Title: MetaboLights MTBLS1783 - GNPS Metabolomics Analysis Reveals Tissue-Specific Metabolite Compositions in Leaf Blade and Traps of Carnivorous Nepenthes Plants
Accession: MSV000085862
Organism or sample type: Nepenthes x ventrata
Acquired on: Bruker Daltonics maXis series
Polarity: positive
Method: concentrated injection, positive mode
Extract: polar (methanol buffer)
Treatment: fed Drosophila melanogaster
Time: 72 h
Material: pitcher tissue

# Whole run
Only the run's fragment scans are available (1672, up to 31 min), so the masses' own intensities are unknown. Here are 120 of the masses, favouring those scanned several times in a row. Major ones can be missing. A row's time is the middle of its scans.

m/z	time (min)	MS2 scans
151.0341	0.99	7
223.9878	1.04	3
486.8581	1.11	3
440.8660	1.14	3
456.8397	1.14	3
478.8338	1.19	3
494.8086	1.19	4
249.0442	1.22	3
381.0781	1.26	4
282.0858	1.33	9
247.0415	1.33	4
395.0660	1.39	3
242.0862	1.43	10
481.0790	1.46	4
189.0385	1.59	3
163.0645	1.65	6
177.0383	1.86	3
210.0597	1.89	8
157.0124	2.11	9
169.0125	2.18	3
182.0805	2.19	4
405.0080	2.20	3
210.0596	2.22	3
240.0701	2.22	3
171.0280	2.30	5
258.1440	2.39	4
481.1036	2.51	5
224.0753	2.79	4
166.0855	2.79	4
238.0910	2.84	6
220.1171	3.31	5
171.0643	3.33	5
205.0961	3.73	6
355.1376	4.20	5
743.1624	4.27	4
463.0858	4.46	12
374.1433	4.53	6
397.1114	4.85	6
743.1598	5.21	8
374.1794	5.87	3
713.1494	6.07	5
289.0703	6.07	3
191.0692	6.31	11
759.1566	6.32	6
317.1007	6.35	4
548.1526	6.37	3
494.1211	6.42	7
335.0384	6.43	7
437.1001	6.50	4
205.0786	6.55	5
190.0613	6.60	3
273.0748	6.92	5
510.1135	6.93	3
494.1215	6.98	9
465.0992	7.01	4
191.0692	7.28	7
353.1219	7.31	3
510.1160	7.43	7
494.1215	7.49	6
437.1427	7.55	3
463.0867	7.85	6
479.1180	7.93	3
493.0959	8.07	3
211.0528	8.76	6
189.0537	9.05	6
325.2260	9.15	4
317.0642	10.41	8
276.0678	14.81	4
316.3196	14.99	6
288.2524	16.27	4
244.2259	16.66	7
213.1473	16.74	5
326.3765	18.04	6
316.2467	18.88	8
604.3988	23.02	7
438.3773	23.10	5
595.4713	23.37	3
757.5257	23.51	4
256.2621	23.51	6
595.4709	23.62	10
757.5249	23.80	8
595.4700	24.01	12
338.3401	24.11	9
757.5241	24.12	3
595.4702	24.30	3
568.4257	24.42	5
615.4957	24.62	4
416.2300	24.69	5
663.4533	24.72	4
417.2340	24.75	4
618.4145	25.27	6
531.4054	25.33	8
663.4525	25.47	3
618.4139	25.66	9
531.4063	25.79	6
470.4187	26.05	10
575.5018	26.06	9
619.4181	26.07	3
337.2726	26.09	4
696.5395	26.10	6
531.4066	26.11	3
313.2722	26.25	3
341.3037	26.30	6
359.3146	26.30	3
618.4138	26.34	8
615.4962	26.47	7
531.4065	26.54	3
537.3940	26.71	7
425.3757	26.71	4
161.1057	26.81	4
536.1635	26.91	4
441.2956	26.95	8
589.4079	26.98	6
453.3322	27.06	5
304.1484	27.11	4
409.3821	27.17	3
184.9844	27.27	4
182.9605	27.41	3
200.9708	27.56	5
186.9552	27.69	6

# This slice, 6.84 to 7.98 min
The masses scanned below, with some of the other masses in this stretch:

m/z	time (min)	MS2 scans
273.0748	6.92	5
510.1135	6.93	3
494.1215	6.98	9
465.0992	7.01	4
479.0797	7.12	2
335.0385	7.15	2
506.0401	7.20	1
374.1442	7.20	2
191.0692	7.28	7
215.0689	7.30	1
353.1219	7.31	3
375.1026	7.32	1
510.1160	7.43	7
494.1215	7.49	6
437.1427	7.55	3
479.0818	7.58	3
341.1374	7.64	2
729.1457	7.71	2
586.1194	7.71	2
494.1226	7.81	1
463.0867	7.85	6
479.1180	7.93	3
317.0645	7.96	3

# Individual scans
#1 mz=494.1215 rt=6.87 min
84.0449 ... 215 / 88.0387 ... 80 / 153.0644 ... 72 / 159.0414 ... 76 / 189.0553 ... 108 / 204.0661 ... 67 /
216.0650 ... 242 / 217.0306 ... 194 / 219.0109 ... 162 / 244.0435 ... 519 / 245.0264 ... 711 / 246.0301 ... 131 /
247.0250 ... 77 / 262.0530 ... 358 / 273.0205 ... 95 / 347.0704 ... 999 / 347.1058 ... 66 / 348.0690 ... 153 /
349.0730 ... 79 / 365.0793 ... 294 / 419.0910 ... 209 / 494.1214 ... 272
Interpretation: Likely formula C21H23N3O9S ([M+H]+, ion C21H24N3O9S+). (p = 0.80). Class: Carboxylic acids and derivatives.
Peak formulas, by exact mass: 84.0449: C4H6NO+; 88.0387: C3H6NO2+; 153.0644: C7H9N2O2+; 204.0661: C11H10NO3+; 219.0109: C11H7O3S+; 245.0264: C13H9O3S+; 262.0530: C13H12NO3S+; 273.0205: C14H9O4S+; 347.0704: C16H15N2O5S+; 365.0793: C16H17N2O6S+; 419.0910: C19H19N2O7S+ (C2H5NO2 lost); 494.1214: precursor
Candidates for C21H23N3O9S [M+H]+, with the chance of each: CC1=C(SCC(NC(=O)CCC(N)C(=O)O)C(=O)NCC(=O)O)C(=O)c2c(O)cccc2C1=O, p=0.50; not listed, p=0.50

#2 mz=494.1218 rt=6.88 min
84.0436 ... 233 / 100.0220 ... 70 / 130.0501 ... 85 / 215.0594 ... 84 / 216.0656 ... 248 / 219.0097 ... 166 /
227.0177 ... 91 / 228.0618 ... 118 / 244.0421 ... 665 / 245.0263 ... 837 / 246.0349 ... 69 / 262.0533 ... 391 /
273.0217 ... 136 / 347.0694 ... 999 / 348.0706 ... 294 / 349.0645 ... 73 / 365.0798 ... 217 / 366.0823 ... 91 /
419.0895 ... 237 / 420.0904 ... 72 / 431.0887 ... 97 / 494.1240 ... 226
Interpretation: Likely formula C21H23N3O9S ([M+H]+, ion C21H24N3O9S+). (p = 0.79). Class: Carboxylic acids and derivatives.
Peak formulas, by exact mass: 84.0436: C4H6NO+; 100.0220: C4H6NS+; 130.0501: C5H8NO3+; 219.0097: C11H7O3S+; 227.0177: C9H7O7+; 228.0618: C8H10N3O5+; 244.0421: C13H10NO2S+; 245.0263: C13H9O3S+; 246.0349: C7H8N3O7+; 347.0694: C16H15N2O5S+; 365.0798: C16H17N2O6S+; 419.0895: C19H19N2O7S+ (C2H5NO2 lost); 431.0887: C20H19N2O7S+ (CH5NO2 lost); 494.1240: precursor
Candidates for C21H23N3O9S [M+H]+, with the chance of each: CC1=C(SCC(NC(=O)CCC(N)C(=O)O)C(=O)NCC(=O)O)C(=O)c2c(O)cccc2C1=O, p=0.50; not listed, p=0.50

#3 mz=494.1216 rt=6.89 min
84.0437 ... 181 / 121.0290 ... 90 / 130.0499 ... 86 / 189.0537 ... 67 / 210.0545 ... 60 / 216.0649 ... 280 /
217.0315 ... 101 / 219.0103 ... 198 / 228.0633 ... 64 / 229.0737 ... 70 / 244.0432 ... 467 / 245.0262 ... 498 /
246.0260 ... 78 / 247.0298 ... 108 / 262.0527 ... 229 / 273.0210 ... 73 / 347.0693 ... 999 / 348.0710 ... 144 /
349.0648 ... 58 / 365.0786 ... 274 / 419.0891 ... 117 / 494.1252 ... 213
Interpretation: Likely formula C21H23N3O9S ([M+H]+, ion C21H24N3O9S+). (p = 0.80). Class: Carboxylic acids and derivatives.
Peak formulas, by exact mass: 84.0437: C4H6NO+; 121.0290: C7H5O2+; 130.0499: C5H8NO3+; 189.0537: C11H9O3+; 217.0315: C12H9O2S+; 219.0103: C11H7O3S+; 228.0633: C5H14N3O5S+; 229.0737: C7H17O6S+; 245.0262: C13H9O3S+; 246.0260: C5H12NO8S+; 262.0527: C13H12NO3S+; 273.0210: C14H9O4S+; 347.0693: C16H15N2O5S+; 365.0786: C16H17N2O6S+; 419.0891: C19H19N2O7S+ (C2H5NO2 lost); 494.1252: precursor
Candidates for C21H23N3O9S [M+H]+, with the chance of each: CC1=C(SCC(NC(=O)CCC(N)C(=O)O)C(=O)NCC(=O)O)C(=O)c2c(O)cccc2C1=O, p=0.50; not listed, p=0.50

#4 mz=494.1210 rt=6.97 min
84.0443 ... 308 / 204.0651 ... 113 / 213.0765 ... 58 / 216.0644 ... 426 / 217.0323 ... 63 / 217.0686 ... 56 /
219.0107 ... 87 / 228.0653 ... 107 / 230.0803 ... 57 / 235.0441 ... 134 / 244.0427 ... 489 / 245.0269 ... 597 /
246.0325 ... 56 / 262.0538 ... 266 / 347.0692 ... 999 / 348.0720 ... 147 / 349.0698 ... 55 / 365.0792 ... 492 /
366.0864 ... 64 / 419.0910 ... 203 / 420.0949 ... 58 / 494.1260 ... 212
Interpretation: Likely formula C21H23N3O9S ([M+H]+, ion C21H24N3O9S+). (p = 0.80). Class: Carboxylic acids and derivatives.
Peak formulas, by exact mass: 84.0443: C4H6NO+; 204.0651: C11H10NO3+; 213.0765: C10H13O5+; 219.0107: C11H7O3S+; 235.0441: C8H11O8+; 244.0427: C13H10NO2S+; 245.0269: C13H9O3S+; 347.0692: C16H15N2O5S+; 365.0792: C16H17N2O6S+; 419.0910: C19H19N2O7S+ (C2H5NO2 lost); 494.1260: precursor
Candidates for C21H23N3O9S [M+H]+, with the chance of each: CC1=C(SCC(NC(=O)CCC(N)C(=O)O)C(=O)NCC(=O)O)C(=O)c2c(O)cccc2C1=O, p=0.50; not listed, p=0.50

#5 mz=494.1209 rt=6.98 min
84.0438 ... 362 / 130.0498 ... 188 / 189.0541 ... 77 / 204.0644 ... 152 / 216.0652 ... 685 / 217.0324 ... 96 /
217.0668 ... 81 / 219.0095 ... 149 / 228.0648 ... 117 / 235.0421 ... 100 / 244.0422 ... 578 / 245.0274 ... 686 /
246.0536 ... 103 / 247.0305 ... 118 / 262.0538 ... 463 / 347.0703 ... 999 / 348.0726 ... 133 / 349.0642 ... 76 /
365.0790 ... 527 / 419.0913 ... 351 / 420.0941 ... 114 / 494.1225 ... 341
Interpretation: Likely formula C21H23N3O9S ([M+H]+, ion C21H24N3O9S+). (p = 0.80). Class: Carboxylic acids and derivatives.
Peak formulas, by exact mass: 84.0438: C4H6NO+; 130.0498: C5H8NO3+; 189.0541: C11H9O3+; 204.0644: C11H10NO3+; 219.0095: C11H7O3S+; 235.0421: C12H11O3S+; 244.0422: C13H10NO2S+; 347.0703: C16H15N2O5S+; 365.0790: C16H17N2O6S+; 419.0913: C19H19N2O7S+ (C2H5NO2 lost); 494.1225: precursor
Candidates for C21H23N3O9S [M+H]+, with the chance of each: CC1=C(SCC(NC(=O)CCC(N)C(=O)O)C(=O)NCC(=O)O)C(=O)c2c(O)cccc2C1=O, p=0.50; not listed, p=0.50

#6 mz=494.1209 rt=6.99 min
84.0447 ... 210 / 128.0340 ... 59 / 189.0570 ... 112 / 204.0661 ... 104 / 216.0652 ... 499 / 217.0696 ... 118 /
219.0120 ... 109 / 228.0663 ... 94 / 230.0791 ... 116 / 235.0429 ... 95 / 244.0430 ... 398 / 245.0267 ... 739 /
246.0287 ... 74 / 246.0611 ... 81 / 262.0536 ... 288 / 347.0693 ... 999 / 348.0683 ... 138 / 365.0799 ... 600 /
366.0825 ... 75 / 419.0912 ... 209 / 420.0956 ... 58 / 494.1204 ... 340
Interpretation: Likely formula C21H23N3O9S ([M+H]+, ion C21H24N3O9S+). (p = 0.80). Class: Carboxylic acids and derivatives.
Peak formulas, by exact mass: 84.0447: C4H6NO+; 128.0340: C5H6NO3+; 189.0570: C8H13O3S+; 204.0661: C11H10NO3+; 219.0120: C7H7O8+; 228.0663: C13H10NO3+; 245.0267: C13H9O3S+; 246.0611: C9H12NO7+; 347.0693: C16H15N2O5S+; 365.0799: C16H17N2O6S+; 419.0912: C19H19N2O7S+ (C2H5NO2 lost); 494.1204: precursor
Candidates for C21H23N3O9S [M+H]+, with the chance of each: CC1=C(SCC(NC(=O)CCC(N)C(=O)O)C(=O)NCC(=O)O)C(=O)c2c(O)cccc2C1=O, p=0.50; not listed, p=0.50

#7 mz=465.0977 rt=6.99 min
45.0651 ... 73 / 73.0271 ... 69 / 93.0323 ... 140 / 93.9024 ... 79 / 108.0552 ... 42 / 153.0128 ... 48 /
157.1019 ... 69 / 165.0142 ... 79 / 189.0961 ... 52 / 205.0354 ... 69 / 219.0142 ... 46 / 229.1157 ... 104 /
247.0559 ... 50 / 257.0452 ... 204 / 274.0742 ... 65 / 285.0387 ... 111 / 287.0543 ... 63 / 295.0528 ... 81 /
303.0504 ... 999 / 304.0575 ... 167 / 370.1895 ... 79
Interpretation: Best ion formula, uncertain: C21H21O12+. (p = 0.76). Class: Flavonoids.
Peak formulas, by exact mass: 93.0323: C6H5O+; 219.0142: C7H7O8+; 257.0452: C14H9O5+; 285.0387: C15H9O6+; 287.0543: C15H11O6+; 303.0504: C15H11O7+; 304.0575: C15H12O7+•

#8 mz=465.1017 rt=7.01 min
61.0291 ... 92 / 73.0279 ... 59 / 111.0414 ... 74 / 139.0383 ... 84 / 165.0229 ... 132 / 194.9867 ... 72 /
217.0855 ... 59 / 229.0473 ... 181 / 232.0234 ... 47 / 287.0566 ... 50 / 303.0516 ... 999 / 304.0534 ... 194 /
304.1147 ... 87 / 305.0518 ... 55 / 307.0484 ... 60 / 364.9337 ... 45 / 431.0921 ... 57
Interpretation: The ion is C21H21O12+. A better scan would help confirm this.

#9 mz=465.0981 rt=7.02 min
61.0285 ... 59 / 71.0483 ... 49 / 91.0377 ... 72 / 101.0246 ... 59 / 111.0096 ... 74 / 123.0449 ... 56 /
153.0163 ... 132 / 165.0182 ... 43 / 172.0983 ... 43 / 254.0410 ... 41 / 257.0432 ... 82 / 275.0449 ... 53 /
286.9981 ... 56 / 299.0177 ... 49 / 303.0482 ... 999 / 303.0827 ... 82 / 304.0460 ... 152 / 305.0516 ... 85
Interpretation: The ion is C21H21O12+. (p = 0.98). Class: Flavonoids. A better scan would help confirm this.
Peak formulas, by exact mass: 61.0285: C2H5O2+; 71.0483: C4H7O+; 165.0182: C8H5O4+; 257.0432: C14H9O5+; 303.0482: C15H11O7+

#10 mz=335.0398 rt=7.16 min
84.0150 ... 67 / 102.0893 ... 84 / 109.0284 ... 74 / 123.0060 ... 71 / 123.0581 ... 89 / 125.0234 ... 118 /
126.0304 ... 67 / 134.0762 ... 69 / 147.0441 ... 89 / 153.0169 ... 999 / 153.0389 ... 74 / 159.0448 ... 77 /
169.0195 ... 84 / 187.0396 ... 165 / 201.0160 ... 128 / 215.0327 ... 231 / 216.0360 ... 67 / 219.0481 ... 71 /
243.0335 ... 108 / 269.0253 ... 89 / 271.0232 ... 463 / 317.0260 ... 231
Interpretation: The ion is C15H11O9+. A better scan would help confirm this. (p = 0.94).
Peak formulas, by exact mass: 109.0284: C6H5O2+; 125.0234: C6H5O3+; 147.0441: C9H7O2+; 153.0169: C7H5O4+; 187.0396: C11H7O3+; 215.0327: C12H7O4+

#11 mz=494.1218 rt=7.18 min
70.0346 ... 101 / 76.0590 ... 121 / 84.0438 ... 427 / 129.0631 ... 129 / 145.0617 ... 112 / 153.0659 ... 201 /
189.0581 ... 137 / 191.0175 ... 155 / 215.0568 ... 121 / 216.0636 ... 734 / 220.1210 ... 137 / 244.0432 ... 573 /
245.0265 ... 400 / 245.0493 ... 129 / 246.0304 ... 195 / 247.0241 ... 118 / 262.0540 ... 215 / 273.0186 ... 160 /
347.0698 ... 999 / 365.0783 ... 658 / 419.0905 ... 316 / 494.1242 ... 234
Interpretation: Likely formula C21H23N3O9S ([M+H]+, ion C21H24N3O9S+). (p = 0.76). Class: Carboxylic acids and derivatives.
Peak formulas, by exact mass: 84.0438: C4H6NO+; 153.0659: C7H9N2O2+; 189.0581: C8H13O3S+; 191.0175: C6H7O7+; 215.0568: C6H15O6S+; 220.1210: C12H16N2O2+•; 245.0265: C13H9O3S+; 247.0241: C12H7O6+; 273.0186: C12H7N3O3S+•; 347.0698: C16H15N2O5S+; 365.0783: C16H17N2O6S+; 419.0905: C19H19N2O7S+ (C2H5NO2 lost); 494.1242: precursor
Candidates for C21H23N3O9S [M+H]+, with the chance of each: CC1=C(SCC(NC(=O)CCC(N)C(=O)O)C(=O)NCC(=O)O)C(=O)c2c(O)cccc2C1=O, p=0.50; not listed, p=0.50

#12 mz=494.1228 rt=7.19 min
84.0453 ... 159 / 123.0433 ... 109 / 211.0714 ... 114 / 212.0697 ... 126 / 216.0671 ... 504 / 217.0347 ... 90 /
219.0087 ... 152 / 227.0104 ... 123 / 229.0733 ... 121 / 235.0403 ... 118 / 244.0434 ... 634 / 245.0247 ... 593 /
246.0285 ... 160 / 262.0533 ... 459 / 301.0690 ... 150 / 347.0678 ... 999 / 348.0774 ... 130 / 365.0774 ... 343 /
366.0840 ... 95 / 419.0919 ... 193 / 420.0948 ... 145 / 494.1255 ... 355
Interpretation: Likely formula C21H23N3O9S ([M+H]+, ion C21H24N3O9S+). (p = 0.78). Class: Carboxylic acids and derivatives.
Peak formulas, by exact mass: 123.0433: C7H7O2+; 211.0714: C9H11N2O4+; 216.0671: C9H14NO3S+; 217.0347: C8H9O7+; 219.0087: C9H5N3O2S+•; 227.0104: C8H7N2O4S+; 229.0733: C7H17O6S+; 347.0678: C16H15N2O5S+; 348.0774: C19H14N3O2S+; 366.0840: C13H20NO9S+; 419.0919: C19H19N2O7S+ (C2H5NO2 lost); 420.0948: C19H20N2O7S+•; 494.1255: precursor
Candidates for C21H23N3O9S [M+H]+, with the chance of each: CC1=C(SCC(NC(=O)CCC(N)C(=O)O)C(=O)NCC(=O)O)C(=O)c2c(O)cccc2C1=O, p=0.50; not listed, p=0.50

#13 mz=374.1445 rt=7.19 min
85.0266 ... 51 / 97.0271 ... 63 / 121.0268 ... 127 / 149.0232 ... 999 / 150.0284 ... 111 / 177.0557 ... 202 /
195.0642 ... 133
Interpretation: The ion is C16H24NO9+. (p = 1.00). Class: Organooxygen compounds.
Peak formulas, by exact mass: 149.0232: C8H5O3+; 177.0557: C13H7N+•; 195.0642: C10H11O4+

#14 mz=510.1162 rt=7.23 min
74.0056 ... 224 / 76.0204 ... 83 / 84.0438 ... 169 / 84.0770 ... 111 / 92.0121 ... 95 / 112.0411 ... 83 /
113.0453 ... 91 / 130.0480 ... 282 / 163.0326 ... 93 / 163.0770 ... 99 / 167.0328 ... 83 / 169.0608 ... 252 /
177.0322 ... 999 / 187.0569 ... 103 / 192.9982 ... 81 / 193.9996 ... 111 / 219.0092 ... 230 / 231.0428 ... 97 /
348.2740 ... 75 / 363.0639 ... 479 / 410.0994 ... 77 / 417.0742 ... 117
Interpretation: Small ions: 84.0438 C4H6NO+.

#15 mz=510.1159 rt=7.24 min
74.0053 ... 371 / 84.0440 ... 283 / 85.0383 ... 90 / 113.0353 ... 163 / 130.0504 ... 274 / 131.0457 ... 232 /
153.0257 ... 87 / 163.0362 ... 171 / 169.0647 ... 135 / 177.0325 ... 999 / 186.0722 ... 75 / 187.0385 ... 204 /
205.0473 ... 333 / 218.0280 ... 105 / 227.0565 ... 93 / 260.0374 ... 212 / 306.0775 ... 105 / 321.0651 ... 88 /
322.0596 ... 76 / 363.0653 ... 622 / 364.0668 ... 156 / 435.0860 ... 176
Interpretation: Precursor loses C2H5NO2 to 435.0860. Small ions: 130.0504 C5H8NO3+, 84.0440 C4H6NO+.

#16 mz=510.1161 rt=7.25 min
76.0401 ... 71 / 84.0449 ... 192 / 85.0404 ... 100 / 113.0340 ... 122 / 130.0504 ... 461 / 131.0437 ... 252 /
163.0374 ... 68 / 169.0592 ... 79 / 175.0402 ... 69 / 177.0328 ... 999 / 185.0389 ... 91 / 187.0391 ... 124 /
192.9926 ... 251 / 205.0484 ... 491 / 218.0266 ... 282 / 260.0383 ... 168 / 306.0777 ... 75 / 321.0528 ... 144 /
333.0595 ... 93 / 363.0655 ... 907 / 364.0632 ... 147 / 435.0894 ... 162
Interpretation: Small ions: 130.0504 C5H8NO3+, 113.0340 C4H5N2O2+, 85.0404 C3H5N2O+, 84.0449 C4H6NO+, 76.0401 C2H6NO2+.

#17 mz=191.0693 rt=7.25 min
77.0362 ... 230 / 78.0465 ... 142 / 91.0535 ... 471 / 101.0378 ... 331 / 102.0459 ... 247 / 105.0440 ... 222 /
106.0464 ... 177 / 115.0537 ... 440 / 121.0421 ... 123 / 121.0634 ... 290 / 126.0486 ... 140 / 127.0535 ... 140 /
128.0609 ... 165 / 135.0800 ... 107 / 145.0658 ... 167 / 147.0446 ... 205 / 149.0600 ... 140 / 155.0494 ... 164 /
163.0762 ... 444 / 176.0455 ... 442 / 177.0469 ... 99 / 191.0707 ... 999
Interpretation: The ion is C11H11O3+. A better scan would help confirm this. (p = 0.97).
Peak formulas, by exact mass: 78.0465: C6H6+•; 91.0535: C7H7+; 101.0378: C8H5+ (C3H6O3 lost); 102.0459: C8H6+•; 115.0537: C9H7+ (C2H4O3 lost); 121.0634: C8H9O+ (C3H2O2 lost); 127.0535: C10H7+ (CH2O2 + H2O lost); 128.0609: C10H8+•; 135.0800: C9H11O+ (C2O2 lost); 147.0446: C9H7O2+ (C2H4O lost); 149.0600: C9H9O2+ (C2H2O lost); 155.0494: C11H7O+ (2 H2O lost); 176.0455: C10H8O3+•; 191.0707: precursor

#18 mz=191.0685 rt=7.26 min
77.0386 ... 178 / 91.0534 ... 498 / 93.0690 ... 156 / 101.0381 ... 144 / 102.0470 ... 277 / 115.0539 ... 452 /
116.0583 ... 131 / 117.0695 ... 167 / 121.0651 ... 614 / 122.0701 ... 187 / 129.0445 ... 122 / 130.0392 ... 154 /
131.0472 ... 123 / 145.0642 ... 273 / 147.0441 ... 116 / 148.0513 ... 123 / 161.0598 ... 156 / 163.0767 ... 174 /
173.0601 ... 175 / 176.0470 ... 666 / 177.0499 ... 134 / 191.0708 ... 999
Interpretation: The ion is C11H11O3+. (p = 1.00).
Peak formulas, by exact mass: 77.0386: C6H5+; 91.0534: C7H7+; 93.0690: C7H9+ (C4H2O3 lost); 101.0381: C8H5+ (C3H6O3 lost); 102.0470: C8H6+•; 115.0539: C9H7+ (C2H4O3 lost); 117.0695: C9H9+ (C2H2O3 lost); 121.0651: C8H9O+ (C3H2O2 lost); 145.0642: C10H9O+ (CH2O2 lost); 147.0441: C9H7O2+ (C2H4O lost); 148.0513: C9H8O2+•; 161.0598: C10H9O2+ (CH2O lost); 173.0601: C11H9O2+ (H2O lost); 176.0470: C10H8O3+•; 191.0708: precursor

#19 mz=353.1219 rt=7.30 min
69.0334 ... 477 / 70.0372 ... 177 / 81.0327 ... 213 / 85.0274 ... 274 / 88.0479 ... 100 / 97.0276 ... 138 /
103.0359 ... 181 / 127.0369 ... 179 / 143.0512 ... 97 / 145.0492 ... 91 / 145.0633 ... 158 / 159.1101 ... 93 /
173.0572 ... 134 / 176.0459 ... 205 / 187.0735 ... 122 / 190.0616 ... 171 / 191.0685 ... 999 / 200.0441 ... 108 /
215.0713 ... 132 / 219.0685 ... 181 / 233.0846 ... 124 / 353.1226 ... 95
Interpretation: Best ion formula, uncertain: C17H21O8+. A better scan would help confirm this.

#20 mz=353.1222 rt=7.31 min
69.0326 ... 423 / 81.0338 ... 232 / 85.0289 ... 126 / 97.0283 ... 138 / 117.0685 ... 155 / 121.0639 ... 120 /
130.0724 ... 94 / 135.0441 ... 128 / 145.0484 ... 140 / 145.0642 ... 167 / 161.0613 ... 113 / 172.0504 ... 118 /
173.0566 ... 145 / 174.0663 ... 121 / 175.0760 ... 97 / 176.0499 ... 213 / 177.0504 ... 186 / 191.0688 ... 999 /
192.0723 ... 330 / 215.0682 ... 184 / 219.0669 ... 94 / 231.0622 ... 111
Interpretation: Likely formula C17H20O8 ([M+H]+, ion C17H21O8+). (p = 0.82).
Peak formulas, by exact mass: 69.0326: C4H5O+; 81.0338: C5H5O+; 85.0289: C4H5O2+; 97.0283: C5H5O2+; 121.0639: C8H9O+; 135.0441: C8H7O2+; 145.0484: C6H9O4+; 145.0642: C10H9O+; 172.0504: C11H8O2+•; 174.0663: C11H10O2+•; 191.0688: C11H11O3+
Candidates for C17H20O8 [M+H]+, with the chance of each: Cc1c(OC2OC(CO)C(O)C(O)C2O)cc2c(O)cccc2c1O, p=0.05; Cc1cc(OC2OC(CO)C(O)C(O)C2O)c2c(O)cccc2c1O, p=0.05; not listed, p=0.90

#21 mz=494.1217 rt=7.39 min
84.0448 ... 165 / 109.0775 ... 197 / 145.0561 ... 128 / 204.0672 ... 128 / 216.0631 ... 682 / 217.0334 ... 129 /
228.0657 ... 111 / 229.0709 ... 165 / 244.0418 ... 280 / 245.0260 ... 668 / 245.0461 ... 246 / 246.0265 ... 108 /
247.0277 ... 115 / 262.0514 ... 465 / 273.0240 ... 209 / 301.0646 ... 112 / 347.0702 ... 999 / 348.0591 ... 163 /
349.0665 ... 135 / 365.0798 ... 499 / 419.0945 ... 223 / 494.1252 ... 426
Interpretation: Likely formula C21H23N3O9S ([M+H]+, ion C21H24N3O9S+). (p = 0.76). Class: Carboxylic acids and derivatives.
Peak formulas, by exact mass: 84.0448: C4H6NO+; 216.0631: C4H14N3O5S+; 217.0334: C8H9O7+; 228.0657: C13H10NO3+; 229.0709: C10H13O6+; 245.0260: C13H9O3S+; 245.0461: C10H13O5S+; 262.0514: C13H12NO3S+; 273.0240: C10H9O9+; 347.0702: C16H15N2O5S+; 348.0591: C18H10N3O5+; 349.0665: C15H13N2O8+; 365.0798: C16H17N2O6S+; 419.0945: C18H17N3O9+•; 494.1252: precursor
Candidates for C21H23N3O9S [M+H]+, with the chance of each: CC1=C(SCC(NC(=O)CCC(N)C(=O)O)C(=O)NCC(=O)O)C(=O)c2c(O)cccc2C1=O, p=0.50; not listed, p=0.50

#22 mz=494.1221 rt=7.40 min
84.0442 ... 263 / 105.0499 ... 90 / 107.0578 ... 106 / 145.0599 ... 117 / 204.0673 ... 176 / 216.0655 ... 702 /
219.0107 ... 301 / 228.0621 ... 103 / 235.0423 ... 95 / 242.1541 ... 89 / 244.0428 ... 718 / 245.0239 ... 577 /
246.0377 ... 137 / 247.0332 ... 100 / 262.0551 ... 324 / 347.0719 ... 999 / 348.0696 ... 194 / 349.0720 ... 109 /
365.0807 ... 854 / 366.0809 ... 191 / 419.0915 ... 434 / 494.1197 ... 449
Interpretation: Likely formula C21H23N3O9S ([M+H]+, ion C21H24N3O9S+). (p = 0.77). Class: Carboxylic acids and derivatives.
Peak formulas, by exact mass: 84.0442: C4H6NO+; 145.0599: C5H9N2O3+; 219.0107: C11H7O3S+; 235.0423: C12H11O3S+; 242.1541: C16H20NO+; 244.0428: C13H10NO2S+; 262.0551: C9H12NO8+; 349.0720: C17H17O6S+; 365.0807: C16H17N2O6S+; 366.0809: C16H16NO9+; 419.0915: C19H19N2O7S+ (C2H5NO2 lost); 494.1197: precursor
Candidates for C21H23N3O9S [M+H]+, with the chance of each: CC1=C(SCC(NC(=O)CCC(N)C(=O)O)C(=O)NCC(=O)O)C(=O)c2c(O)cccc2C1=O, p=0.50; not listed, p=0.50

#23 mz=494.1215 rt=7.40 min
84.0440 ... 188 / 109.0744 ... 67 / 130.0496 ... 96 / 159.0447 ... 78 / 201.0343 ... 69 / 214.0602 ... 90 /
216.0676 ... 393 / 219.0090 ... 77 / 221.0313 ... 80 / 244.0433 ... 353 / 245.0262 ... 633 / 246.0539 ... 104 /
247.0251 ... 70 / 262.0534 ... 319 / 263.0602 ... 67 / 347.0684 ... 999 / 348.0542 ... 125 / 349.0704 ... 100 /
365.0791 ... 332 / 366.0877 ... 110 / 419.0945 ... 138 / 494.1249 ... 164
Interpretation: Likely formula C21H23N3O9S ([M+H]+, ion C21H24N3O9S+). (p = 0.77). Class: Carboxylic acids and derivatives.
Peak formulas, by exact mass: 84.0440: C4H6NO+; 130.0496: C5H8NO3+; 201.0343: C3H9N2O8+; 214.0602: C11H8N3O2+; 216.0676: C9H14NO3S+; 245.0262: C13H9O3S+; 347.0684: C16H15N2O5S+; 348.0542: C16H14NO6S+; 365.0791: C16H17N2O6S+; 366.0877: C19H16N3O3S+; 419.0945: C18H17N3O9+•; 494.1249: precursor
Candidates for C21H23N3O9S [M+H]+, with the chance of each: CC1=C(SCC(NC(=O)CCC(N)C(=O)O)C(=O)NCC(=O)O)C(=O)c2c(O)cccc2C1=O, p=0.50; not listed, p=0.50

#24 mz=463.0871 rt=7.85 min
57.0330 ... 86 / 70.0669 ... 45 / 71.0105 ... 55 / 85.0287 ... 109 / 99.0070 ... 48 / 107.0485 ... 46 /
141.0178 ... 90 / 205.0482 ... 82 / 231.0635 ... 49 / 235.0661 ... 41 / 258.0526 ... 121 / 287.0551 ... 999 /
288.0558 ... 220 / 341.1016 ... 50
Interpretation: Likely formula C21H18O12 ([M+H]+, ion C21H19O12+). (p = 0.72). Class: Flavonoids.
Peak formulas, by exact mass: 57.0330: C3H5O+; 85.0287: C4H5O2+; 99.0070: C4H3O3+; 107.0485: C7H7O+; 141.0178: C6H5O4+; 205.0482: C11H9O4+; 231.0635: C13H11O4+; 258.0526: C14H10O5+•; 287.0551: C15H11O6+; 341.1016: C19H17O6+

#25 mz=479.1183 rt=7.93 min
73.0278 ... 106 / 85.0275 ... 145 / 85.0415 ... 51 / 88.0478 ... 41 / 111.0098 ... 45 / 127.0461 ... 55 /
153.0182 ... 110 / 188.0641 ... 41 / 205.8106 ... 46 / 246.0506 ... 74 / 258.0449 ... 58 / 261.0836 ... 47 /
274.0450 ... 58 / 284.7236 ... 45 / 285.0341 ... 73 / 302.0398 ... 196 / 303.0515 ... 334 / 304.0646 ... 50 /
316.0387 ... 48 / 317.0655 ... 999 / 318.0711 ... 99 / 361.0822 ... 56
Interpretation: The ion is C22H23O12+. (p = 1.00). Class: Flavonoids.
Peak formulas, by exact mass: 73.0278: C3H5O2+; 85.0275: C4H5O2+; 153.0182: C7H5O4+; 302.0398: C15H10O7+•; 317.0655: C16H13O7+

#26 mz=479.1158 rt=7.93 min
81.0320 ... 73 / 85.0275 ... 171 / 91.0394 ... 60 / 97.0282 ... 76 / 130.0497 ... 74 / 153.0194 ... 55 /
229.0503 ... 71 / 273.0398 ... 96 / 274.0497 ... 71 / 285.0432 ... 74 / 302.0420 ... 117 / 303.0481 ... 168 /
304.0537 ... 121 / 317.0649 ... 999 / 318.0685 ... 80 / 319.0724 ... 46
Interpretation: C22H22O12, [M+H]+: Isorhamnetin-3-O-glucoside or an isomer (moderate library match). COc1cc(-c2oc3cc(O)cc(O)c3c(=O)c2OC2OC(CO)C(O)C(O)C2O)ccc1O. Compound class: Phenylpropanoids and polyketides > Flavonoids.
Peak formulas, by exact mass: 85.0275: C4H5O2+; 91.0394: C3H7O3+; 97.0282: C5H5O2+; 229.0503: C13H9O4+; 273.0398: C14H9O6+; 285.0432: C8H13O11+; 302.0420: C15H10O7+•; 303.0481: C15H11O7+; 317.0649: C16H13O7+

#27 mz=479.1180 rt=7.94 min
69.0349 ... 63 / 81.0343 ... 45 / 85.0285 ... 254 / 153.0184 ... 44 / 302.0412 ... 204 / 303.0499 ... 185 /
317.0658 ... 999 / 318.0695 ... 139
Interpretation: The ion is C22H23O12+. (p = 1.00). Class: Flavonoids.
Peak formulas, by exact mass: 85.0285: C4H5O2+; 153.0184: C7H5O4+; 302.0412: C15H10O7+•; 303.0499: C15H11O7+; 317.0658: C16H13O7+

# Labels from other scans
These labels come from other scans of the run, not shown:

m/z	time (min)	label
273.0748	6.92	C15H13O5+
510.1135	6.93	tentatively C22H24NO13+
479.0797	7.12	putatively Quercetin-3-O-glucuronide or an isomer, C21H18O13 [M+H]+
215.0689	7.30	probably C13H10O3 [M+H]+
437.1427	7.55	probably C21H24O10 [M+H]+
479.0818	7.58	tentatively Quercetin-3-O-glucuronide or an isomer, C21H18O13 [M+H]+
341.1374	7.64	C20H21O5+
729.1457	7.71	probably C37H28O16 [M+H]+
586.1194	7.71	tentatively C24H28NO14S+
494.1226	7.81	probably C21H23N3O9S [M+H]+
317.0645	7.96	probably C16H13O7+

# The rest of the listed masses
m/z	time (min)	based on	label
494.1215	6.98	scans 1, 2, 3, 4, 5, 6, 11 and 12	probably C21H23N3O9S [M+H]+
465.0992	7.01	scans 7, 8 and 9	tentatively C21H21O12+
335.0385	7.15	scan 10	probably C15H11O9+
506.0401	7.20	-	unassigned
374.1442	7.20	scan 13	C16H24NO9+
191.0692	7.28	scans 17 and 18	probably C11H11O3+
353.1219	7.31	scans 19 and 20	probably C17H20O8 [M+H]+
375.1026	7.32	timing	probably [M+Na]+ of the molecule that gives 353.1219 (C17H20O8)
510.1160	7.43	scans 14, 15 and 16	unassigned
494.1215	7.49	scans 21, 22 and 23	probably C21H23N3O9S [M+H]+
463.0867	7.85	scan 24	probably C21H18O12 [M+H]+
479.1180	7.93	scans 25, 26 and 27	tentatively Isorhamnetin-3-O-glucoside or an isomer, C22H22O12 [M+H]+

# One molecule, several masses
- At 7.31 min, 2 masses probably come from one molecule, C17H20O8: 353.1219 [M+H]+ and 375.1026 [M+Na]+.